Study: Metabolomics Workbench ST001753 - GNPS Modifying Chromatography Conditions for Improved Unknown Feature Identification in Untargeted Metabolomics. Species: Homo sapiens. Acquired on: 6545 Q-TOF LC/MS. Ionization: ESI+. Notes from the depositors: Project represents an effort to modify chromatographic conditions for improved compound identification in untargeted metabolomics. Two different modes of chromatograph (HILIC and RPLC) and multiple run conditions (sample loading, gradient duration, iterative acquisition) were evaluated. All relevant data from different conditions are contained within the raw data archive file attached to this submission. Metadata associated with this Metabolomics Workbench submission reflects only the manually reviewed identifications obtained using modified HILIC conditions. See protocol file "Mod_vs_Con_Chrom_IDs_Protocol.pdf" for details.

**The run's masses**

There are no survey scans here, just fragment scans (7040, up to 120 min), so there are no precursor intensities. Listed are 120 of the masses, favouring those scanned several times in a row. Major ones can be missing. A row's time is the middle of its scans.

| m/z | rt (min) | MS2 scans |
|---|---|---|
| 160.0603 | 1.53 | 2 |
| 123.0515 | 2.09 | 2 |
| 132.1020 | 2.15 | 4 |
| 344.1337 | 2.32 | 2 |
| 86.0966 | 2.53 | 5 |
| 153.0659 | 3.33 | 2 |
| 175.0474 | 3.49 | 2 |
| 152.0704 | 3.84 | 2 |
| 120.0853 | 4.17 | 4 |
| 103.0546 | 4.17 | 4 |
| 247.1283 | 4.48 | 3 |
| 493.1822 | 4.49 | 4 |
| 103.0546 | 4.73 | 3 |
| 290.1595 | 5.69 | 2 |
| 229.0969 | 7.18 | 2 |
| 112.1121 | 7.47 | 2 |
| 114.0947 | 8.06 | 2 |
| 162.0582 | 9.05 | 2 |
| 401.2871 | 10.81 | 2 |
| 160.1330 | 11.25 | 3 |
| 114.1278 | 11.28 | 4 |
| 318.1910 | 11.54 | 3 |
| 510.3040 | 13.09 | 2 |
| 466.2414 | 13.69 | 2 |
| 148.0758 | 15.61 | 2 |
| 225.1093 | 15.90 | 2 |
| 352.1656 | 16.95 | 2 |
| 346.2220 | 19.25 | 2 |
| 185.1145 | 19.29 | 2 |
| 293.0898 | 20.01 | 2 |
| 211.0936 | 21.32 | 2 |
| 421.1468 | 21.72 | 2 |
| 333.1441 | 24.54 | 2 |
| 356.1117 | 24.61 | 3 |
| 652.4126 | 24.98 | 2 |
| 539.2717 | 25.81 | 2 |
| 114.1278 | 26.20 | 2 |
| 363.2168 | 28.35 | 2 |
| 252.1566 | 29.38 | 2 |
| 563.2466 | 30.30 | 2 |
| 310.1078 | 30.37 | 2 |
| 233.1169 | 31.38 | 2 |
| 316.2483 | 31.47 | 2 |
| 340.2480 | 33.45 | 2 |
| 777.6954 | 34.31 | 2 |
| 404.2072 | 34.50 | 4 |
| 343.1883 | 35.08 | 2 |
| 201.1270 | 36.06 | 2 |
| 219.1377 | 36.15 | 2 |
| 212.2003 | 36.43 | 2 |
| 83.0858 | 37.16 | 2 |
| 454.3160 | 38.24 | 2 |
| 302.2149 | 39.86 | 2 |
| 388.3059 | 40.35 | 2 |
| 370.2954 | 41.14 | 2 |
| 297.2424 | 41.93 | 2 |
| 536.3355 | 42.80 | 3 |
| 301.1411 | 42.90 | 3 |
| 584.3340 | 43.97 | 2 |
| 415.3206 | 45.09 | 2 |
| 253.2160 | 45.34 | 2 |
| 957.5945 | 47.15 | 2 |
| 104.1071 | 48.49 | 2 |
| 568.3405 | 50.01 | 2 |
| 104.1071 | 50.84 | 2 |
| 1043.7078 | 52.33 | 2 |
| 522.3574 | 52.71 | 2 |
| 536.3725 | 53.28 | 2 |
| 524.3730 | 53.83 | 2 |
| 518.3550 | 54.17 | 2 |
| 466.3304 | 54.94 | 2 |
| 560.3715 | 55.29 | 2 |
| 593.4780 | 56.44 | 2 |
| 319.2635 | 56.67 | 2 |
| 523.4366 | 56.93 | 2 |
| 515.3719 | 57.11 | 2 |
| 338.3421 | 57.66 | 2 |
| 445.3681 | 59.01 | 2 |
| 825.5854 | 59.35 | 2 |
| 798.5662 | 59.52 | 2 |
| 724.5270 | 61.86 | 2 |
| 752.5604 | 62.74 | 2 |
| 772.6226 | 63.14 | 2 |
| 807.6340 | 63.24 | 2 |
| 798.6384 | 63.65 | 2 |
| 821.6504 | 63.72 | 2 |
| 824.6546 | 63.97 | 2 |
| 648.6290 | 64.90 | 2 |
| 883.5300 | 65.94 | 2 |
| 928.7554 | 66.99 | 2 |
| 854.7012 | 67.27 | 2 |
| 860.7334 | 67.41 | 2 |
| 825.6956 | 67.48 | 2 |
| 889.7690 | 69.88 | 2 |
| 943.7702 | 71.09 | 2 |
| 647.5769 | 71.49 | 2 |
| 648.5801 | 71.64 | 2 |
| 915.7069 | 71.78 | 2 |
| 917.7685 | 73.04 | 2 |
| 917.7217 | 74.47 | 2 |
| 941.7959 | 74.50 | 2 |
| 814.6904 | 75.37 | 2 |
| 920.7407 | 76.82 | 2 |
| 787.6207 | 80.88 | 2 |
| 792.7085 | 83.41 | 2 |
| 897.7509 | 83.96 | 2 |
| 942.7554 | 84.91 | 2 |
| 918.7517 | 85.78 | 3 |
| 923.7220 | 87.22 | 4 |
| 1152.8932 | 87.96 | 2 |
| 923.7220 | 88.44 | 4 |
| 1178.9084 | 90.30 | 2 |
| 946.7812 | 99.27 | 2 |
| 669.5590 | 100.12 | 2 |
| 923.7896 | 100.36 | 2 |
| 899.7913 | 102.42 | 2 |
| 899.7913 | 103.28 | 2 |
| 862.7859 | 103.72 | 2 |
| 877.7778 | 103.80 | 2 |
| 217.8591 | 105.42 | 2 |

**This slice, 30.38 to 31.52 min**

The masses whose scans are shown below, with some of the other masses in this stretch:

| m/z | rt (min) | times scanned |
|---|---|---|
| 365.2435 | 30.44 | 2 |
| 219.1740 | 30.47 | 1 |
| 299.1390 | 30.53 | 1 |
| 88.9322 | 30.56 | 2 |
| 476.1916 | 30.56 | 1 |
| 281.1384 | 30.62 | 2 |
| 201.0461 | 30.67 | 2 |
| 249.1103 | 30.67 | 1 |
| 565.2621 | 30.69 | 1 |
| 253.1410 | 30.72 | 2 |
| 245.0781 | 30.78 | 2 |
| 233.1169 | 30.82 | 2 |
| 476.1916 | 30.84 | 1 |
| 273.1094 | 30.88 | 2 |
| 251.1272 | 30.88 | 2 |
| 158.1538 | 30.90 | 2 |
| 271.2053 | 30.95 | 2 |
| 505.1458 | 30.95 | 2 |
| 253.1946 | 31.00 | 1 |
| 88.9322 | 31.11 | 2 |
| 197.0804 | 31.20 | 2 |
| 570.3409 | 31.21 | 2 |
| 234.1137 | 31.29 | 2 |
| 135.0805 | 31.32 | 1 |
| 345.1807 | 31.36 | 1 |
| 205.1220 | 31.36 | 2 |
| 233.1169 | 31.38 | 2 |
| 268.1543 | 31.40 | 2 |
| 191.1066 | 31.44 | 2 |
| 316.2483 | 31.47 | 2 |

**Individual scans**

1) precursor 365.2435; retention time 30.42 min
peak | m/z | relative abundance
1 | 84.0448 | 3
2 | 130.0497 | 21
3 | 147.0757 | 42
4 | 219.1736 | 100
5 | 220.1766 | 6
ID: C20H33N2O4+; most likely C20H32N2O4 as [M+H]+. No structure assigned.
Annotated peaks: m/z 219.1736 C15H23O+ | m/z 147.0757 C5H11N2O3+ | m/z 130.0497 C5H8NO3+
Candidates for C20H32N2O4 [M+H]+, with the chance of each: CC(C)(C)c1cc(CNC(CCC(N)=O)C(=O)O)cc(C(C)(C)C)c1O (in silico), p=22% | none of these, p=78%

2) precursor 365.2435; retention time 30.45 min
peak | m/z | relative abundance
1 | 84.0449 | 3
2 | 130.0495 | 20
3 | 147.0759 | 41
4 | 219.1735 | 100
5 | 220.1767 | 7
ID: C20H33N2O4+; most likely C20H32N2O4 as [M+H]+. No structure assigned.
Annotated peaks: m/z 219.1735 C15H23O+ | m/z 147.0759 C5H11N2O3+ | m/z 130.0495 C5H8NO3+
Candidates for C20H32N2O4 [M+H]+, with the chance of each: CC(C)(C)c1cc(CNC(CCC(N)=O)C(=O)O)cc(C(C)(C)C)c1O (in silico), p=22% | none of these, p=78%

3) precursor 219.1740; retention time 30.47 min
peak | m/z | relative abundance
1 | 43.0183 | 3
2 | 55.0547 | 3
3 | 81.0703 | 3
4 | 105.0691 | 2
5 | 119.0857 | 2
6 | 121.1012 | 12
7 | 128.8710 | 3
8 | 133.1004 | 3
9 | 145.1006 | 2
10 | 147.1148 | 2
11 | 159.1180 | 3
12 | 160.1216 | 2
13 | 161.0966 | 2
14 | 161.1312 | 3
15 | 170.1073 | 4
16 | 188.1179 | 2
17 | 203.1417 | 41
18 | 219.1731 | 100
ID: Ion formula C15H23O+; adduct and structure open.
Annotated peaks: m/z 219.1731 C15H23O+ (precursor) | m/z 203.1417 C14H19O+ | m/z 161.1312 C12H17+ | m/z 161.0966 C11H13O+ | m/z 145.1006 C11H13+ | m/z 133.1004 C10H13+ | m/z 121.1012 C9H13+ | m/z 119.0857 C9H11+ | m/z 105.0691 C8H9+ | m/z 81.0703 C6H9+ | m/z 55.0547 C4H7+ | m/z 43.0183 C2H3O+

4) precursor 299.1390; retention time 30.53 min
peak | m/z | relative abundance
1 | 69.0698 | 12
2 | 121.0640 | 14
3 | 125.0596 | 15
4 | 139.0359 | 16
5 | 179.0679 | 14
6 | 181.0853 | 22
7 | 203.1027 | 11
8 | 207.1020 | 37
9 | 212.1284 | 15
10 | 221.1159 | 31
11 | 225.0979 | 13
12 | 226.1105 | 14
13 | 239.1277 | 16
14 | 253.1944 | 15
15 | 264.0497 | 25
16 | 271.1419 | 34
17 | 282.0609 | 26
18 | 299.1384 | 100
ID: Ion formula probably C17H19N2O3+.

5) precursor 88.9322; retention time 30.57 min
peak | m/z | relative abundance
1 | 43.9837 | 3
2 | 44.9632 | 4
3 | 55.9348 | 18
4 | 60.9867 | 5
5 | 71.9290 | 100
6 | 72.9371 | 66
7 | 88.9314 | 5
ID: Reads as inorganic or metal-containing ion.

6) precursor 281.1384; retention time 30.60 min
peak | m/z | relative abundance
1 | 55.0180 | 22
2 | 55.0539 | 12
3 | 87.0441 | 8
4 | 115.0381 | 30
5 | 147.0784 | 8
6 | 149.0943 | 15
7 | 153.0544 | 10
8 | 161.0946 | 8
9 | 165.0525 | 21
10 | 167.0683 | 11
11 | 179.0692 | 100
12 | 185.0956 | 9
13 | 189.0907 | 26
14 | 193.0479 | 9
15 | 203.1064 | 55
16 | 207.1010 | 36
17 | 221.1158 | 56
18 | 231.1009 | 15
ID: Ion formula C15H21O5+; adduct and structure open.
Annotated peaks: m/z 231.1009 C14H15O3+ | m/z 221.1158 C13H17O3+ | m/z 207.1010 C12H15O3+ | m/z 203.1064 C13H15O2+ | m/z 189.0907 C12H13O2+ | m/z 185.0956 C13H13O+ | m/z 179.0692 C10H11O3+ | m/z 153.0544 C8H9O3+ | m/z 115.0381 C5H7O3+ | m/z 87.0441 C4H7O2+ | m/z 55.0539 C4H7+ | m/z 55.0180 C3H3O+

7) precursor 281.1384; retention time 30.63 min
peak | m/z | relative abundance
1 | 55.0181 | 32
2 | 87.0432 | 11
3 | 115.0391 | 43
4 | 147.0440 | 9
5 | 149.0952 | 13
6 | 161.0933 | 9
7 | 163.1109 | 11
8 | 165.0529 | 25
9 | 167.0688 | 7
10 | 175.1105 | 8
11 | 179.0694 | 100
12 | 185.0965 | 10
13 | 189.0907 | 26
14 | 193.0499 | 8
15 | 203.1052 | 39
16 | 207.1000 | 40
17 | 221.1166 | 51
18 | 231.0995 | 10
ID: Ion formula C15H21O5+; adduct and structure open.
Annotated peaks: m/z 221.1166 C13H17O3+ | m/z 203.1052 C13H15O2+ | m/z 193.0499 C10H9O4+ | m/z 189.0907 C12H13O2+ | m/z 185.0965 C13H13O+ | m/z 179.0694 C10H11O3+ | m/z 175.1105 C12H15O+ | m/z 163.1109 C11H15O+ | m/z 149.0952 C10H13O+ | m/z 147.0440 C9H7O2+ | m/z 115.0391 C5H7O3+ | m/z 87.0432 C4H7O2+ | m/z 55.0181 C3H3O+

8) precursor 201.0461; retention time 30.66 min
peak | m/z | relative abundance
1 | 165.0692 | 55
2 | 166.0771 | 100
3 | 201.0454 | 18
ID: [M+H-H2O]+ of C13H11ClO; best candidate, uncertain: 4-Chlorobenzhydrol, OC(c1ccccc1)c1ccc(Cl)cc1.
Annotated peaks: m/z 201.0454 C13H10Cl+ (precursor) | m/z 166.0771 C13H10+• | m/z 165.0692 C13H9+
Candidates for C13H11ClO [M+H-H2O]+, with the chance of each: 4-Chlorobenzhydrol, OC(c1ccccc1)c1ccc(Cl)cc1, p=55% | none of these, p=45%

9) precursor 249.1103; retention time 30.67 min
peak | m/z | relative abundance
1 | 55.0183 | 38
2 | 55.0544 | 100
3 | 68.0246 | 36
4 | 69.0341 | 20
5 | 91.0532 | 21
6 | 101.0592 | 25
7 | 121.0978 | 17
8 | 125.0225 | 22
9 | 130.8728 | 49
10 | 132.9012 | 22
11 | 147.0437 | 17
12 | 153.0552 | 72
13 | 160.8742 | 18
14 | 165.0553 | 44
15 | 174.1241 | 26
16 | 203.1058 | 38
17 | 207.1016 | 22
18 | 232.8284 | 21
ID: By mass alone: 69.0341 C4H5O+, 55.0544 C4H7+, 55.0183 C3H3O+. No confident formula. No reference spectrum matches.

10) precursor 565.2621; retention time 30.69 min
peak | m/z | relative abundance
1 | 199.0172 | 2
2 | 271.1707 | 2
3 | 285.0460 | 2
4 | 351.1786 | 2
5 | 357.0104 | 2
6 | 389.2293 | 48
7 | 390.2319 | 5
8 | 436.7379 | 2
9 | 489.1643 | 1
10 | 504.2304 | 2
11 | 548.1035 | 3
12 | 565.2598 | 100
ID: C27H42NaO11+; most likely C27H42O11 as [M+Na]+. No structure assigned.
Annotated peaks: m/z 565.2598 C27H42NaO11+ (precursor) | m/z 389.2293 C21H34NaO5+
Candidates for C27H42O11 [M+Na]+, with the chance of each: Cortolone-3-glucuronide, CC12CC(OC3OC(C(=O)O)C(O)C(O)C3O)CCC1CCC1C2C(=O)CC2(C)C1CCC2(O)C(O)CO, p=21% | CC12CCC(O)CC1CCC1C2C(O)CC2(C)C1CCC2(O)C(=O)COC1OC(C(=O)O)C(O)C(O)C1O, p=11% | CC12CCC(OC3OC(C(=O)O)C(O)C(O)C3O)CC1CCC1C2C(O)CC2(C)C1CCC2(O)C(=O)CO, p=8% | CC12CC(=O)C(OC3OC(C(=O)O)C(O)C(O)C3O)CC1CCC1C2C(O)CC2(C)C1CCC2(O)CCO, p=5% | none of these, p=55%

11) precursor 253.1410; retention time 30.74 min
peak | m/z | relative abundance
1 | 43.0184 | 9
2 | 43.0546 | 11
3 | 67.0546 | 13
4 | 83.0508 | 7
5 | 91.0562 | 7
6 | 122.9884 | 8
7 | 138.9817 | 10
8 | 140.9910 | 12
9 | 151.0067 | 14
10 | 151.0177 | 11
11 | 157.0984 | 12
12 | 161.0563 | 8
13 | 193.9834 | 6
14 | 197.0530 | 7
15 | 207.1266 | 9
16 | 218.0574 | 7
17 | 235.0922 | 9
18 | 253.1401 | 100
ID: By mass alone: 67.0546 C5H7+, 43.0546 C3H7+, 43.0184 C2H3O+. No confident formula. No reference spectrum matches.

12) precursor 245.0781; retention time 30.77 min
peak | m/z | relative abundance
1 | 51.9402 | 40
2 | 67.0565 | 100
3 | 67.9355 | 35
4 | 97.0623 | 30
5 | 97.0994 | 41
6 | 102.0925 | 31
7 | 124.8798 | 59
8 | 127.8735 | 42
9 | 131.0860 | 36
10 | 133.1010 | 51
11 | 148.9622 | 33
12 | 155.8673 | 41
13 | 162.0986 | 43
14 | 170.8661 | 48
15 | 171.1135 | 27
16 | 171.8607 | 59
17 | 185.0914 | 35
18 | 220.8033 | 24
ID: By mass alone: 133.1010 C10H13+. No confident formula. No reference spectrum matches.

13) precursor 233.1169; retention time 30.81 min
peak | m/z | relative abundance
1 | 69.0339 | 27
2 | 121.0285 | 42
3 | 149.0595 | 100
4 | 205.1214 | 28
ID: Ion formula C14H17O3+; adduct and structure open.
Annotated peaks: m/z 205.1214 C13H17O2+ | m/z 149.0595 C9H9O2+ | m/z 121.0285 C7H5O2+ | m/z 69.0339 C4H5O+

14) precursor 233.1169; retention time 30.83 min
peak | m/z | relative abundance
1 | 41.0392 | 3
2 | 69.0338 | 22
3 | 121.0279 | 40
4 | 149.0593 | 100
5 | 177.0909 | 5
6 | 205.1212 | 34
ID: Ion formula C14H17O3+; adduct and structure open. Class: Organooxygen compounds.
Annotated peaks: m/z 205.1212 C13H17O2+ | m/z 177.0909 C11H13O2+ | m/z 149.0593 C9H9O2+ | m/z 121.0279 C7H5O2+ | m/z 69.0338 C4H5O+

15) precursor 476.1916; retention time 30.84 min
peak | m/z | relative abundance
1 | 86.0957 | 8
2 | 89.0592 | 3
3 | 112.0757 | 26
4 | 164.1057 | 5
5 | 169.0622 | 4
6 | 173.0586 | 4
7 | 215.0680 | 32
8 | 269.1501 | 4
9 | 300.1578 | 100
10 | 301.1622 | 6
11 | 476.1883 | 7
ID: C24H30NO9+; most likely C24H29NO9 as [M+H]+. No structure assigned.
Annotated peaks: m/z 476.1883 C24H30NO9+ (precursor) | m/z 300.1578 C18H22NO3+ | m/z 164.1057 C10H14NO+ | m/z 112.0757 C6H10NO+ | m/z 86.0957 C5H12N+

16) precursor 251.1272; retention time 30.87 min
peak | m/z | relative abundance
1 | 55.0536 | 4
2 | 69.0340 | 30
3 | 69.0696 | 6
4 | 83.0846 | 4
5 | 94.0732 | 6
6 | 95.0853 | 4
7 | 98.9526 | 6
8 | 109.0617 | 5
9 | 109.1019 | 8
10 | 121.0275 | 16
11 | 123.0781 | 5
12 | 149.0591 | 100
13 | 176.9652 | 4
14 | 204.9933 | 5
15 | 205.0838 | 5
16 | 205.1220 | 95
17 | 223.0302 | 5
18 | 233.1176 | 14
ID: C14H19O4+; most likely C14H18O4 as [M+H]+. No structure assigned. Class: Organooxygen compounds.
Annotated peaks: m/z 233.1176 C14H17O3+ | m/z 205.1220 C13H17O2+ | m/z 149.0591 C9H9O2+ | m/z 121.0275 C7H5O2+ | m/z 109.1019 C8H13+ | m/z 83.0846 C6H11+ | m/z 69.0696 C5H9+ | m/z 69.0340 C4H5O+ | m/z 55.0536 C4H7+
Candidates for C14H18O4 [M+H]+, with the chance of each: 5-(4-ethoxyphenyl)-3-methyl-5-oxopentanoic acid, CCOc1ccc(C(=O)CC(C)CC(=O)O)cc1, p=22% | 6-(4-ethoxyphenyl)-6-oxohexanoic acid, CCOc1ccc(C(=O)CCCCC(=O)O)cc1, p=17% | none of these, p=61%

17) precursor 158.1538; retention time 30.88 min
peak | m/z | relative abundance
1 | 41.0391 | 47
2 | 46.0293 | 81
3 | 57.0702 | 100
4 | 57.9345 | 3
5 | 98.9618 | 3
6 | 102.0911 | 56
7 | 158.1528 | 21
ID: C9H20NO+; most likely C9H19NO as [M+H]+. No structure assigned. Class: Carboxylic acids and derivatives.
Annotated peaks: m/z 158.1528 C9H20NO+ (precursor) | m/z 102.0911 C5H12NO+ | m/z 57.0702 C4H9+ | m/z 46.0293 CH4NO+ | m/z 41.0391 C3H5+

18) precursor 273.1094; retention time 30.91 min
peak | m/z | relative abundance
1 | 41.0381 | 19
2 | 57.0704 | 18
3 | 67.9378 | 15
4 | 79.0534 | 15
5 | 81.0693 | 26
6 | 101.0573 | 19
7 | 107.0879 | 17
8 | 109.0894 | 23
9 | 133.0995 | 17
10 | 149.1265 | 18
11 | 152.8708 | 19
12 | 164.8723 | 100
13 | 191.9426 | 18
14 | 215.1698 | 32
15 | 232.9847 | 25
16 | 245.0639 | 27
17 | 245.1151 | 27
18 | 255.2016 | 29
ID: Appears at about the same time as scan 16, and the two masses fit one molecule, C14H18O4, as [M+H]+ there and [M+Na]+ here. So this ion is probably C14H18NaO4+.

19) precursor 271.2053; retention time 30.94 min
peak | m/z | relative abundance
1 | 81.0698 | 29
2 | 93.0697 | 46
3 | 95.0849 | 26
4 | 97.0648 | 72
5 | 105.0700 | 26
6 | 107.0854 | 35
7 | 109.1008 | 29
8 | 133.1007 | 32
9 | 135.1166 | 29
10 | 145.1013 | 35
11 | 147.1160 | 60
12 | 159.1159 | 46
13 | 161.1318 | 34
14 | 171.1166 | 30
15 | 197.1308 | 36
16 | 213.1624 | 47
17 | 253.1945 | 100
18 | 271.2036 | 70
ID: Ion formula C19H27O+; adduct and structure open.
Annotated peaks: m/z 271.2036 C19H27O+ (precursor) | m/z 253.1945 C19H25+ | m/z 213.1624 C16H21+ | m/z 171.1166 C13H15+ | m/z 161.1318 C12H17+ | m/z 159.1159 C12H15+ | m/z 147.1160 C11H15+ | m/z 145.1013 C11H13+ | m/z 135.1166 C10H15+ | m/z 133.1007 C10H13+ | m/z 109.1008 C8H13+ | m/z 107.0854 C8H11+ | m/z 105.0700 C8H9+ | m/z 97.0648 C6H9O+ | m/z 95.0849 C7H11+ | m/z 93.0697 C7H9+ | m/z 81.0698 C6H9+
Candidates, with the chance of each: CC12CCC3C(C=CC4=CCCCC43C)C1CCC2=O as [M+H]+, p=25% | Dehydroepiandrosterone, CC12CCC3C(CC=C4CC(O)CCC43C)C1CCC2=O as [M+H-H2O]+, p=10% | CC12CCC3C(C(O)C=C4CCCCC43C)C1CCC2=O as [M+H-H2O]+, p=4% | none of these, p=61%

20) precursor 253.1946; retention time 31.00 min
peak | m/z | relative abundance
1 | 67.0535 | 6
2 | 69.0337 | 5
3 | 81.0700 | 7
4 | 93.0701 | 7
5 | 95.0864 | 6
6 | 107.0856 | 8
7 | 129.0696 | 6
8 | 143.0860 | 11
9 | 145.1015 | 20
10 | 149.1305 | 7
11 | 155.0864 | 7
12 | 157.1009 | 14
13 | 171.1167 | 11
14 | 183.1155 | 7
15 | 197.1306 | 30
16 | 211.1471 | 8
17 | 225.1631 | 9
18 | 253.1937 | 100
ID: Ion formula C19H25+; adduct and structure open. This ion alone may not settle the call.
Annotated peaks: m/z 253.1937 C19H25+ (precursor) | m/z 225.1631 C17H21+ | m/z 211.1471 C16H19+ | m/z 183.1155 C14H15+ | m/z 171.1167 C13H15+ | m/z 157.1009 C12H13+ | m/z 145.1015 C11H13+ | m/z 143.0860 C11H11+ | m/z 129.0696 C10H9+ | m/z 107.0856 C8H11+ | m/z 93.0701 C7H9+ | m/z 81.0700 C6H9+ | m/z 67.0535 C5H7+

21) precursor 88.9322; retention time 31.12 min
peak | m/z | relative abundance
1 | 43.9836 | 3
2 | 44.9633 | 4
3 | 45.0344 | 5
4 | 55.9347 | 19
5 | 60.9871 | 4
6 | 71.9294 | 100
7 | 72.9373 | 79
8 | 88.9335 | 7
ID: Reads as inorganic or metal-containing ion.

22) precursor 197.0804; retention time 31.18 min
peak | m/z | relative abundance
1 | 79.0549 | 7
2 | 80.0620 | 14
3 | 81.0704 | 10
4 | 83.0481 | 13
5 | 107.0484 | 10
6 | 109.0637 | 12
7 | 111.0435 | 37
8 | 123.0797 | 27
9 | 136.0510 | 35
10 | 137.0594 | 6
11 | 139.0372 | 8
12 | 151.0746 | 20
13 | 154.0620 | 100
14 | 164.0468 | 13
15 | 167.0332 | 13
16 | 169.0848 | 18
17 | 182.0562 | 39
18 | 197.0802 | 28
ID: C10H13O4+; most likely C10H12O4 as [M+H]+. No structure assigned.
Annotated peaks: m/z 197.0802 C10H13O4+ (precursor) | m/z 182.0562 C9H10O4+• | m/z 169.0848 C9H13O3+ | m/z 167.0332 C8H7O4+ | m/z 164.0468 C9H8O3+• | m/z 154.0620 C8H10O3+• | m/z 151.0746 C9H11O2+ | m/z 137.0594 C8H9O2+ | m/z 136.0510 C8H8O2+• | m/z 123.0797 C8H11O+ | m/z 111.0435 C6H7O2+ | m/z 109.0637 C7H9O+ | m/z 107.0484 C7H7O+ | m/z 83.0481 C5H7O+ | m/z 81.0704 C6H9+ | m/z 79.0549 C6H7+
Candidates for C10H12O4 [M+H]+, with the chance of each: 2,6-dimethoxy-3,5-dimethylcyclohexa-2,5-diene-1,4-dione, COC1=C(C)C(=O)C(C)=C(OC)C1=O, p=7% | 4,5-dimethoxy-3,6-dimethylcyclohexa-3,5-diene-1,2-dione, COC1=C(C)C(=O)C(=O)C(C)=C1OC, p=4% | none of these, p=89%

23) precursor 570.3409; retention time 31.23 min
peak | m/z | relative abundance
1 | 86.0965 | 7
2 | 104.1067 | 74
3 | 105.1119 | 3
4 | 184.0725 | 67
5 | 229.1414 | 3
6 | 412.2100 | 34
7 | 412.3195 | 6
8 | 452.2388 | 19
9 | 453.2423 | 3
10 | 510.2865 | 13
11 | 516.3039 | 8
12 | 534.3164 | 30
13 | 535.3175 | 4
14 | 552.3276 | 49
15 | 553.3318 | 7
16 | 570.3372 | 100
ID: Tentatively the lipid LPC 18:1;O3 (C26H52NO10P, [M+H]+).
Annotated peaks: m/z 570.3372 C26H53NO10P+ (precursor) | m/z 552.3276 C26H51NO9P+ | m/z 534.3164 C26H49NO8P+ | m/z 452.2388 C20H39NO8P+ | m/z 412.3195 C20H47NO5P+ | m/z 412.2100 C17H35NO8P+ | m/z 184.0725 C5H15NO4P+ | m/z 104.1067 C5H14NO+ | m/z 86.0965 C5H12N+

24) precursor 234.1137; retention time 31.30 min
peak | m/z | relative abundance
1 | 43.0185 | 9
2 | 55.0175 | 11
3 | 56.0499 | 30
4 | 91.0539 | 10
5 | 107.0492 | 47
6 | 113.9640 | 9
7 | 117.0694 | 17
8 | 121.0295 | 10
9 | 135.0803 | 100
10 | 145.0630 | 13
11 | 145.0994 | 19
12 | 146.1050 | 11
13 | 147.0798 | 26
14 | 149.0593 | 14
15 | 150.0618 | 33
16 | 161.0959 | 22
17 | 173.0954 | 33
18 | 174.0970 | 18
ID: C13H16NO3+; most likely C13H15NO3 as [M+H]+. No structure assigned.
Annotated peaks: m/z 173.0954 C12H13O+ | m/z 161.0959 C11H13O+ | m/z 149.0593 C9H9O2+ | m/z 147.0798 C10H11O+ | m/z 135.0803 C9H11O+ | m/z 117.0694 C9H9+ | m/z 107.0492 C7H7O+ | m/z 91.0539 C7H7+ | m/z 56.0499 C3H6N+ | m/z 55.0175 C3H3O+ | m/z 43.0185 C2H3O+

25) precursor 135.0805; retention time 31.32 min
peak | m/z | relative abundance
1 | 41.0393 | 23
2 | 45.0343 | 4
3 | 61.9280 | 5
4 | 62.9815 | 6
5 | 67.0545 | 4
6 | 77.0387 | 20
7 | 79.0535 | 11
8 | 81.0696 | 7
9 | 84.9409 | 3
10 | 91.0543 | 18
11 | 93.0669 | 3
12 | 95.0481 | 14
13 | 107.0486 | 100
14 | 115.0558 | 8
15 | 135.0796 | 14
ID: Ion formula C9H11O+; adduct and structure open. May be an in-source fragment.
Annotated peaks: m/z 135.0796 C9H11O+ (precursor) | m/z 107.0486 C7H7O+ | m/z 95.0481 C6H7O+ | m/z 91.0543 C7H7+ | m/z 81.0696 C6H9+ | m/z 79.0535 C6H7+ | m/z 77.0387 C6H5+ | m/z 67.0545 C5H7+ | m/z 41.0393 C3H5+

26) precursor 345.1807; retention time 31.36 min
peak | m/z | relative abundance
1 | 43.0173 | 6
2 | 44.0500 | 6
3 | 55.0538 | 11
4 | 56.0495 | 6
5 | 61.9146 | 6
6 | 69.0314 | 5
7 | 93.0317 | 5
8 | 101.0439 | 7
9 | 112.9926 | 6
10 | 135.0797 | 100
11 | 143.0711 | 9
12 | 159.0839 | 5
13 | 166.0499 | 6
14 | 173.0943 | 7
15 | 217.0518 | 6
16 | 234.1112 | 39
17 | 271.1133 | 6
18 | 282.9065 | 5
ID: C19H25N2O4+; most likely C19H24N2O4 as [M+H]+. No structure assigned.
Annotated peaks: m/z 234.1112 C13H16NO3+ | m/z 166.0499 C8H8NO3+ | m/z 135.0797 C9H11O+ | m/z 56.0495 C3H6N+ | m/z 55.0538 C4H7+ | m/z 44.0500 C2H6N+ | m/z 43.0173 C2H3O+

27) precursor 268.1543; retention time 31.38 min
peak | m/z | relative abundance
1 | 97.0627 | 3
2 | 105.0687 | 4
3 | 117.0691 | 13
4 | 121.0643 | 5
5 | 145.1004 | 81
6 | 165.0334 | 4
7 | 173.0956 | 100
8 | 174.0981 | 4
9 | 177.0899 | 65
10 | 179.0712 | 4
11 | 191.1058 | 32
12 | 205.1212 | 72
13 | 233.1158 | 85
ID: C14H22NO4+; most likely C14H18O4 as [M+NH4]+. No structure assigned.
Annotated peaks: m/z 233.1158 C14H17O3+ | m/z 205.1212 C13H17O2+ | m/z 191.1058 C12H15O2+ | m/z 177.0899 C11H13O2+ | m/z 173.0956 C12H13O+ | m/z 145.1004 C11H13+ | m/z 121.0643 C8H9O+ | m/z 117.0691 C9H9+
Candidates for C14H18O4 [M+NH4]+, with the chance of each: COC(=O)C(C)c1ccc(CC(C)C(=O)O)cc1 (in silico), p=17% | none of these, p=83%

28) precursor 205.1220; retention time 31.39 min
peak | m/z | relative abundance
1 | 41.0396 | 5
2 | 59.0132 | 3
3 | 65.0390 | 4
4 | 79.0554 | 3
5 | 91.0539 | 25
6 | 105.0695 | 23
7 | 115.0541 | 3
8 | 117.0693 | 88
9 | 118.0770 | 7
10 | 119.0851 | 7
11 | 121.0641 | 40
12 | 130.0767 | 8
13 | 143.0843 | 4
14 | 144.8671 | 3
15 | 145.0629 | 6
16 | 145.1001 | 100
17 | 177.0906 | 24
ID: Ion formula C13H17O2+; adduct and structure open.
Annotated peaks: m/z 177.0906 C11H13O2+ | m/z 145.1001 C11H13+ | m/z 121.0641 C8H9O+ | m/z 119.0851 C9H11+ | m/z 117.0693 C9H9+ | m/z 105.0695 C8H9+ | m/z 91.0539 C7H7+

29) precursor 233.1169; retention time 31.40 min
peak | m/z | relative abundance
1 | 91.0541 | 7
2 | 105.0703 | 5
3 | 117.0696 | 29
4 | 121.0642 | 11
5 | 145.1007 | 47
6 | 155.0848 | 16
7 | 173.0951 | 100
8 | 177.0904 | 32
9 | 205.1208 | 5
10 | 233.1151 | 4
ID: Appears at about the same time as scan 27, and the two masses fit one molecule, C14H18O4, as [M+NH4]+ there and [M+H-H2O]+ here. So this ion is probably C14H17O3+.
Annotated peaks: m/z 233.1151 C14H17O3+ (precursor) | m/z 177.0904 C11H13O2+ | m/z 173.0951 C12H13O+ | m/z 155.0848 C12H11+ | m/z 145.1007 C11H13+ | m/z 121.0642 C8H9O+ | m/z 117.0696 C9H9+ | m/z 105.0703 C8H9+ | m/z 91.0541 C7H7+

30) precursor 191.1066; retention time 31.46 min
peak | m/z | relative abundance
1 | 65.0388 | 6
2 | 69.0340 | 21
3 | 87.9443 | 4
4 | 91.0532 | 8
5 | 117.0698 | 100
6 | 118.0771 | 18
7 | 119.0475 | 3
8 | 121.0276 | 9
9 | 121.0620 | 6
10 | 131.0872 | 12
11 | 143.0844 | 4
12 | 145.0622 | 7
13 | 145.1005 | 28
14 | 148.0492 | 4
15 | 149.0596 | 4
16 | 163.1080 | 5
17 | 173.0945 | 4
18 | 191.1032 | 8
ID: Ion formula C12H15O2+; adduct and structure open.
Annotated peaks: m/z 145.1005 C11H13+ | m/z 121.0276 C7H5O2+ | m/z 118.0771 C9H10+• | m/z 117.0698 C9H9+ | m/z 91.0532 C7H7+ | m/z 69.0340 C4H5O+ | m/z 65.0388 C5H5+

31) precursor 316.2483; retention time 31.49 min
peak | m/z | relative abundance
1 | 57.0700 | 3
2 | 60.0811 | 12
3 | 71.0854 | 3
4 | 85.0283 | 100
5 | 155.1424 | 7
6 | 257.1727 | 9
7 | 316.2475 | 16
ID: [M+H]+ of CAR 10:0, C17H33NO4; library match, given at the level the spectrum supports.
Annotated peaks: m/z 316.2475 C17H34NO4+ (precursor) | m/z 155.1424 C10H19O+ | m/z 85.0283 C4H5O2+ | m/z 71.0854 C5H11+ | m/z 60.0811 C3H10N+ | m/z 57.0700 C4H9+

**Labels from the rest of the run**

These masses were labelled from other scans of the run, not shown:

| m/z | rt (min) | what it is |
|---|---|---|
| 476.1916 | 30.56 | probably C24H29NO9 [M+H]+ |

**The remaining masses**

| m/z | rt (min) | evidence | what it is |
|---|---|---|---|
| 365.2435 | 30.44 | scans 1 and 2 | probably C20H32N2O4 [M+H]+ |
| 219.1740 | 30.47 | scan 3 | C15H23O+ |
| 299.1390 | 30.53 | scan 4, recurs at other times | tentatively C17H19N2O3+ (perhaps background, or a peak's tail) |
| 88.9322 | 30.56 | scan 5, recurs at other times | probably an inorganic or metal-containing ion (perhaps background, or a peak's tail) |
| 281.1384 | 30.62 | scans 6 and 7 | C15H21O5+ |
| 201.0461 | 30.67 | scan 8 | tentatively 4-Chlorobenzhydrol, C13H11ClO [M+H-H2O]+ |
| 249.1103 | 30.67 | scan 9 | unlabelled |
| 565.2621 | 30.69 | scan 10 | probably C27H42O11 [M+Na]+ |
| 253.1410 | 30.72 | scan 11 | unlabelled |
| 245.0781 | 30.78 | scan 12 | unlabelled |
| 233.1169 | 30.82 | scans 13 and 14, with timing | probably [M+H-H2O]+ of the molecule that gives 251.1272 (C14H18O4) |
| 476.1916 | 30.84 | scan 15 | probably C24H29NO9 [M+H]+ |
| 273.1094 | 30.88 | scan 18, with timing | probably [M+Na]+ of the molecule that gives 251.1272 (C14H18O4) |
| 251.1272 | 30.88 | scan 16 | probably C14H18O4 [M+H]+ |
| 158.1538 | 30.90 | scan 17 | probably C9H19NO [M+H]+ |
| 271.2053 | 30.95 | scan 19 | C19H27O+ |
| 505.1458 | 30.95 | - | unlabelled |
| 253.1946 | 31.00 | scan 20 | probably C19H25+ |
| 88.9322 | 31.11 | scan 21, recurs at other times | probably an inorganic or metal-containing ion (perhaps background, or a peak's tail) |
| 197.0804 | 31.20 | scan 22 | probably C10H12O4 [M+H]+ |
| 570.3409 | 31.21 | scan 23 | tentatively LPC 18:1;O3, C26H52NO10P [M+H]+ |
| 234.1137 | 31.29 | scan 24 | probably C13H15NO3 [M+H]+ |
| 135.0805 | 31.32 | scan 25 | probably C9H11O+ |
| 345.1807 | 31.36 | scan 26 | probably C19H24N2O4 [M+H]+ |
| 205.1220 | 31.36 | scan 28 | C13H17O2+ |
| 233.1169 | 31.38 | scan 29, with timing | probably [M+H-H2O]+ of the molecule that gives 268.1543 (C14H18O4) |
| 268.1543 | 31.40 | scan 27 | probably C14H18O4 [M+NH4]+ |
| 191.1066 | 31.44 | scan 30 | C12H15O2+ |
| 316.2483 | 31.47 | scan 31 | putatively CAR 10:0, C17H33NO4 [M+H]+ |

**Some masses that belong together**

- At 30.88 min, 3 masses probably come from one molecule, C14H18O4: 251.1272 [M+H]+, 273.1094 [M+Na]+ and 233.1169 [M+H-H2O]+.
- At 31.40 min, 2 masses probably come from one molecule, C14H18O4: 268.1543 [M+NH4]+ and 233.1169 [M+H-H2O]+.